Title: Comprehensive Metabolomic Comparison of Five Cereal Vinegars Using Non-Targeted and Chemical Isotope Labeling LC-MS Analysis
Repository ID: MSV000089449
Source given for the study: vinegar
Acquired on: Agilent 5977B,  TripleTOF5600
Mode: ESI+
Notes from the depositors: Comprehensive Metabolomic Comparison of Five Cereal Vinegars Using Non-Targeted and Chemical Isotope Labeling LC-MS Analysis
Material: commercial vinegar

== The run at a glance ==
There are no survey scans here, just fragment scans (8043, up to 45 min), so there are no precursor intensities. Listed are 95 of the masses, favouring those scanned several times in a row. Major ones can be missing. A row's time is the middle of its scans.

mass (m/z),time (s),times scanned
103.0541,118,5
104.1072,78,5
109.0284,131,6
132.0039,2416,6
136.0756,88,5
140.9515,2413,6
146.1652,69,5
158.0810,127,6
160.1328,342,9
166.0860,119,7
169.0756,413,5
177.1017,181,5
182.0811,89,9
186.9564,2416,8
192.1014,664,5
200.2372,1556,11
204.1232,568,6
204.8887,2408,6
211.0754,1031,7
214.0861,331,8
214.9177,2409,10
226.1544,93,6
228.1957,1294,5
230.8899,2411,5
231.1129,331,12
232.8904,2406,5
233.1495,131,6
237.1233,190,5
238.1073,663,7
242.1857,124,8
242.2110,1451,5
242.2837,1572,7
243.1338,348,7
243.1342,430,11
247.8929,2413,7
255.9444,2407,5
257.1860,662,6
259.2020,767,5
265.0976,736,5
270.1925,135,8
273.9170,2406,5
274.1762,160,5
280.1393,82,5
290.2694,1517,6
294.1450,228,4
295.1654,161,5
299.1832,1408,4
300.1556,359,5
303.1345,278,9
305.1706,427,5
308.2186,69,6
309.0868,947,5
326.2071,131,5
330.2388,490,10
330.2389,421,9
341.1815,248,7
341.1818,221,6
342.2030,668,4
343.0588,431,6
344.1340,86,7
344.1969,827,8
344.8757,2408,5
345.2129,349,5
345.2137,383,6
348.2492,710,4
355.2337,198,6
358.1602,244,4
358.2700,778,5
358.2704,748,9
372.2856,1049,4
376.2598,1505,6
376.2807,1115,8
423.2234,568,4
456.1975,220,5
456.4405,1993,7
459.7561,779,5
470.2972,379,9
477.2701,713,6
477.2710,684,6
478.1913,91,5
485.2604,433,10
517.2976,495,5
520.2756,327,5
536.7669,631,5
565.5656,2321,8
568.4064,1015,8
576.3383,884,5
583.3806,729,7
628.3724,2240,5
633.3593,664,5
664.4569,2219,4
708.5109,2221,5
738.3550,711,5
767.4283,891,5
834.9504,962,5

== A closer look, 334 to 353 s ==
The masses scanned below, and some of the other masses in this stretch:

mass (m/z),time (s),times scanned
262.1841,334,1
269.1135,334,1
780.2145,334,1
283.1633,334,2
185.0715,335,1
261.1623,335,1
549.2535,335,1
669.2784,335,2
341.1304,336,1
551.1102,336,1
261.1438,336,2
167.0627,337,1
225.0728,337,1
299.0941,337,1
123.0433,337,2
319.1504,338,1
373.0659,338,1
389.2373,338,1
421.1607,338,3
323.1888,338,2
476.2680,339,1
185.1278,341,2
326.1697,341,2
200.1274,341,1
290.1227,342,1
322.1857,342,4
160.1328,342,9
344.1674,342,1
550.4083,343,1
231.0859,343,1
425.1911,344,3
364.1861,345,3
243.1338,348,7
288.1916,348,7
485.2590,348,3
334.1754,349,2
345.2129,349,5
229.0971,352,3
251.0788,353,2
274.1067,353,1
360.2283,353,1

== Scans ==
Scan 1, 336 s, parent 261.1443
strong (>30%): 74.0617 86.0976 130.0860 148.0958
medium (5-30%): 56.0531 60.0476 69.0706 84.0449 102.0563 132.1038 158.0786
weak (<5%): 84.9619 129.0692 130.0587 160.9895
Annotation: C11H21N2O5+; most likely C11H20N2O5 as [M+H]+. No structure assigned.

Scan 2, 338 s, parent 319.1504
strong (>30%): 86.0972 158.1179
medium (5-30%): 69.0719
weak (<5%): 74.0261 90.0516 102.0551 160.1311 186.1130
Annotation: Tentative composition C13H23N2O7+.
Peak formulas, by exact mass:
- 158.1179 C8H16NO2+
- 86.0972 C5H12N+

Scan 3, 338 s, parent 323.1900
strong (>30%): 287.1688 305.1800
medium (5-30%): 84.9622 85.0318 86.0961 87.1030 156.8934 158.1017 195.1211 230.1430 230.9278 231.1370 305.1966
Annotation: Mass differences fit H2O to 305.1800, 2 H2O to 287.1688. By mass alone: 86.0961 C5H12N+.

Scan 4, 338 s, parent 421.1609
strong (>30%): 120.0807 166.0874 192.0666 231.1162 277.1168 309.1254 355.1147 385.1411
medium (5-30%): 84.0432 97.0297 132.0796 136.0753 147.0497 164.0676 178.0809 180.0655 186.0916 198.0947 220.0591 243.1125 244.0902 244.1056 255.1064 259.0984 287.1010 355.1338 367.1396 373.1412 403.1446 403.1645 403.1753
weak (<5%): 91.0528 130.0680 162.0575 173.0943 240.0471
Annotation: Tentative composition C20H25N2O8+.
Peak formulas, by exact mass:
- 385.1411 C20H21N2O6+ (2 H2O lost)
- 373.1412 C19H21N2O6+ (CH4O2 lost)
- 367.1396 C18H23O8+ (C2H2N2 lost)
- 355.1147 C15H19N2O8+ (C5H6 lost)
- 309.1254 C18H17N2O3+
- 287.1010 C12H17NO7+•
- 244.1056 C10H16N2O5+•
- 243.1125 C14H15N2O2+
- 231.1162 C18H15+
- 192.0666 C10H10NO3+
- 186.0916 C12H12NO+
- 180.0655 C9H10NO3+
- 166.0874 C9H12NO2+
- 136.0753 C8H10NO+
- 120.0807 C8H10N+

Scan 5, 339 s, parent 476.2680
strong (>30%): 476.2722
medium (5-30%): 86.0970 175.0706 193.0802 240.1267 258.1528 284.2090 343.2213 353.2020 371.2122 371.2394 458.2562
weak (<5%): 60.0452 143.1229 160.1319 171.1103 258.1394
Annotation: By mass alone: 86.0970 C5H12N+, 60.0452 C2H6NO+.

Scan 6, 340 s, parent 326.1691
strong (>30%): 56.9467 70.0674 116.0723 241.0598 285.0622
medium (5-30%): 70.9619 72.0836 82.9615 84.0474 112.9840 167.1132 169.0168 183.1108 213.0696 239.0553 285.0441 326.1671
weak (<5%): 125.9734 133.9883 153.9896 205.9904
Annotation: Ion formula C15H24N3O5+; adduct and structure open. This scan alone may not settle the call. Much of the strong signal is not assigned to this ion.

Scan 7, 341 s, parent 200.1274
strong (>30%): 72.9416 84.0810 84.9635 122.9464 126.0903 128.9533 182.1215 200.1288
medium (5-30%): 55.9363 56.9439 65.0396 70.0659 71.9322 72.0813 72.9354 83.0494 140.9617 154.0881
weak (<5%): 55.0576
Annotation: Ion formula C10H18NO3+; adduct and structure open. Much of the strong signal is not assigned to this ion.

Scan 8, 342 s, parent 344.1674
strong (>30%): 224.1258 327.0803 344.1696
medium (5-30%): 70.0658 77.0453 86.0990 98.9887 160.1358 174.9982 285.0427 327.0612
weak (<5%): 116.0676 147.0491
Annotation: C14H27NNaO7+; most likely C14H27NO7 as [M+Na]+. No structure assigned. Class: Carboxylic acids and derivatives. Another ion of the same compound would help confirm this.
Peak formulas, by exact mass:
- 344.1696 precursor
- 224.1258 C10H19NNaO3+
- 70.0658 C4H8N+

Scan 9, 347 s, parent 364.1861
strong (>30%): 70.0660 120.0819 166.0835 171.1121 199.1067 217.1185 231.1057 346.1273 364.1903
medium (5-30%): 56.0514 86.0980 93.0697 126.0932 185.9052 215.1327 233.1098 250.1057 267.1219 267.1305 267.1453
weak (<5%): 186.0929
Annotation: By mass alone: 120.0819 C8H10N+, 93.0697 C7H9+, 70.0660 C4H8N+.

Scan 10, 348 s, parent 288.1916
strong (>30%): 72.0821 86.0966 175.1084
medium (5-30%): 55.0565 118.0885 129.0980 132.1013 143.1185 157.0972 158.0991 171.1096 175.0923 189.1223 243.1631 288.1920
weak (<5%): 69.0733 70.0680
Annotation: C13H26N3O4+; most likely C13H25N3O4 as [M+H]+. No structure assigned. This scan alone may not settle the call.
Peak formulas, by exact mass:
- 288.1920 precursor
- 175.1084 C7H15N2O3+
- 157.0972 C7H13N2O2+
- 143.1185 C7H15N2O+
- 132.1013 C6H14NO2+
- 86.0966 C5H12N+
Chance of each structure for C13H25N3O4 [M+H]+:
- Val-Gly-Ile, CCC(C)C(NC(=O)CNC(=O)C(N)C(C)C)C(=O)O: 32%
- Val-Gly-Leu, CC(C)CC(NC(=O)CNC(=O)C(N)C(C)C)C(=O)O: 8%
- not listed: 60%

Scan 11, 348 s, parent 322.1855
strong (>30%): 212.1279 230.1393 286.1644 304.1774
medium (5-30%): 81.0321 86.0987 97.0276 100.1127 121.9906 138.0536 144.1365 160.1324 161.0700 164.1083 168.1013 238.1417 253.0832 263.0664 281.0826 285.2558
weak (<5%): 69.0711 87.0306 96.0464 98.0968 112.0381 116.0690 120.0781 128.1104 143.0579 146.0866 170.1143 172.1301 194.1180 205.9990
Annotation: Comes out with scan 8, and together they fit one molecule, C14H27NO7, as [M+Na]+ there and [M+H]+ here. So this ion is probably C14H28NO7+.
Peak formulas, by exact mass:
- 304.1774 C14H26NO6+ (H2O lost)
- 286.1644 C14H24NO5+ (2 H2O lost)
- 230.1393 C11H20NO4+ (C3H8O3 lost)
- 212.1279 C11H18NO3+
- 168.1013 C9H14NO2+
- 100.1127 C6H14N+
- 97.0276 C5H5O2+
Chance of each structure for C14H27NO7 [M+H]+:
- CCOC(=O)C(CC(C)C)NCC(=O)C(O)C(O)C(O)CO (in silico): 10%
- not listed: 90%

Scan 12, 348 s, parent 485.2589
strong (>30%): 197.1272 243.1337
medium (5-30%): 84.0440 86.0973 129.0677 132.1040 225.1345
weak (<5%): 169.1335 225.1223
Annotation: Tentative composition C22H37N4O8+.

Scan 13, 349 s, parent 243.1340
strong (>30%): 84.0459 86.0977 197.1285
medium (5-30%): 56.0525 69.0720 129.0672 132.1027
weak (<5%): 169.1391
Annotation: Ion formula C11H19N2O4+; adduct and structure open. This scan alone may not settle the call.

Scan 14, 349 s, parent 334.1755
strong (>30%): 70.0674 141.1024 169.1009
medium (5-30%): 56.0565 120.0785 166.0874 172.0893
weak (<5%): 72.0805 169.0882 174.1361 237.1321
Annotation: Ion formula C17H24N3O4+; adduct and structure open. Class: Polypeptides.
Peak formulas, by exact mass:
- 169.1009 C13H13+
- 166.0874 C9H12NO2+
- 141.1024 C7H13N2O+
- 72.0805 C4H10N+

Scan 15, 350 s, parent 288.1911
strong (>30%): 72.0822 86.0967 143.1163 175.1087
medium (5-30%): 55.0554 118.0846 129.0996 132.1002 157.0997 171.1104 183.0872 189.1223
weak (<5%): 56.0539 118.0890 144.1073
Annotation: Ion formula C13H26N3O4+; adduct and structure open. This scan alone may not settle the call.

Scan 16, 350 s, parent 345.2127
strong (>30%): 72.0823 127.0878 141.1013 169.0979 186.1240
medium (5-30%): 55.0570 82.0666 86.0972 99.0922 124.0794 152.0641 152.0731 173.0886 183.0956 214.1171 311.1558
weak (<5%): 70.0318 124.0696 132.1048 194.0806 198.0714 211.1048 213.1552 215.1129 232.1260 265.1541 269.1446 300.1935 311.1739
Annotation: By mass alone: 99.0922 C5H11N2+, 86.0972 C5H12N+.

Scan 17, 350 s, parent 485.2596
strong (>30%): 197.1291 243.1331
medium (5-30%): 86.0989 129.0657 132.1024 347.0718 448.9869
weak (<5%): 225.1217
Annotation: Tentative composition C22H37N4O8+. Class: Carboxylic acids and derivatives.
Peak formulas, by exact mass:
- 243.1331 C11H19N2O4+
- 197.1291 C10H17N2O2+
- 132.1024 C6H14NO2+
- 129.0657 C5H9N2O2+

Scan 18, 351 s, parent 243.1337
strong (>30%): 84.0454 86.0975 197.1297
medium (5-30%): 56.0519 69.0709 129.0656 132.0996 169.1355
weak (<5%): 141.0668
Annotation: Ion formula C11H19N2O4+; adduct and structure open. Class: Carboxylic acids and derivatives. This scan alone may not settle the call.
Peak formulas, by exact mass:
- 197.1297 C10H17N2O2+ (CH2O2 lost)
- 141.0668 C6H9N2O2+
- 129.0656 C5H9N2O2+
- 86.0975 C5H12N+
- 84.0454 C4H6NO+
- 69.0709 C5H9+

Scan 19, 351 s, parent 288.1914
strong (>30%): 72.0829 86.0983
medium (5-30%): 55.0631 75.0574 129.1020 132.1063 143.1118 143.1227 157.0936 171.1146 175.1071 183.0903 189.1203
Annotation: Ion formula C13H26N3O4+; adduct and structure open. This scan alone may not settle the call. Much of the strong signal is not assigned to this ion.

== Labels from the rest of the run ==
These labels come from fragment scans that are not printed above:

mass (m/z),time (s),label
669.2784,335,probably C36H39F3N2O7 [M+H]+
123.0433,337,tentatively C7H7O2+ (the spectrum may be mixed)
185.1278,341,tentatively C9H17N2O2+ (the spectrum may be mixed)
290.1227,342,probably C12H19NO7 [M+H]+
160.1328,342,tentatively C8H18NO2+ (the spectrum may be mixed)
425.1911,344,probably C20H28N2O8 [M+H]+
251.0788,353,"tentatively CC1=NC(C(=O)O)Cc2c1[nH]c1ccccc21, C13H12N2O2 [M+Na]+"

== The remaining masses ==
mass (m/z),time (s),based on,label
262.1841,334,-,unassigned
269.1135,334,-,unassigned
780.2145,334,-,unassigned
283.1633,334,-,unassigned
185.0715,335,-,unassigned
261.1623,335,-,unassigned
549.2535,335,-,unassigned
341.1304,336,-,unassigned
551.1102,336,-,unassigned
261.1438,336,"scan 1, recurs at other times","probably C11H20N2O5 [M+H]+ (perhaps background, or a peak's tail)"
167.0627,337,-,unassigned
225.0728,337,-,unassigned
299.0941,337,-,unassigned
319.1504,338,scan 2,tentatively C13H23N2O7+
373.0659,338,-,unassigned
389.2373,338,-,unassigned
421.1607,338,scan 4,tentatively C20H25N2O8+
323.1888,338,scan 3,unassigned
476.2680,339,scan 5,unassigned
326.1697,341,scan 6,probably C15H24N3O5+ (the spectrum may be mixed)
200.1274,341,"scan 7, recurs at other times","probably C10H18NO3+ (the spectrum may be mixed) (perhaps background, or a peak's tail)"
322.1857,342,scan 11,probably C14H27NO7 [M+H]+
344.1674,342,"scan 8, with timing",probably [M+Na]+ of the molecule that gives 322.1857 (C14H27NO7)
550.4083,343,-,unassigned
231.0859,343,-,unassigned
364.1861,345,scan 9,unassigned
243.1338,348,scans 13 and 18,probably C11H19N2O4+
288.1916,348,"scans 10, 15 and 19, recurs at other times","probably C13H25N3O4 [M+H]+ (perhaps background, or a peak's tail)"
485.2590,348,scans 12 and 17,tentatively C22H37N4O8+
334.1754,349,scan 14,C17H24N3O4+
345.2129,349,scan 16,unassigned
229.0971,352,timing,probably [M+H]+ of the molecule that gives 251.0788 (tentatively CC1=NC(C(=O)O)Cc2c1[nH]c1ccccc21)
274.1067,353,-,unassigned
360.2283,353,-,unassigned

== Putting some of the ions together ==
- At 342 s, 2 masses probably come from one molecule, C14H27NO7: 322.1857 [M+H]+ and 344.1674 [M+Na]+.
- At 353 s, 2 masses probably come from one molecule, tentatively CC1=NC(C(=O)O)Cc2c1[nH]c1ccccc21 (C13H12N2O2): 251.0788 [M+Na]+ and 229.0971 [M+H]+.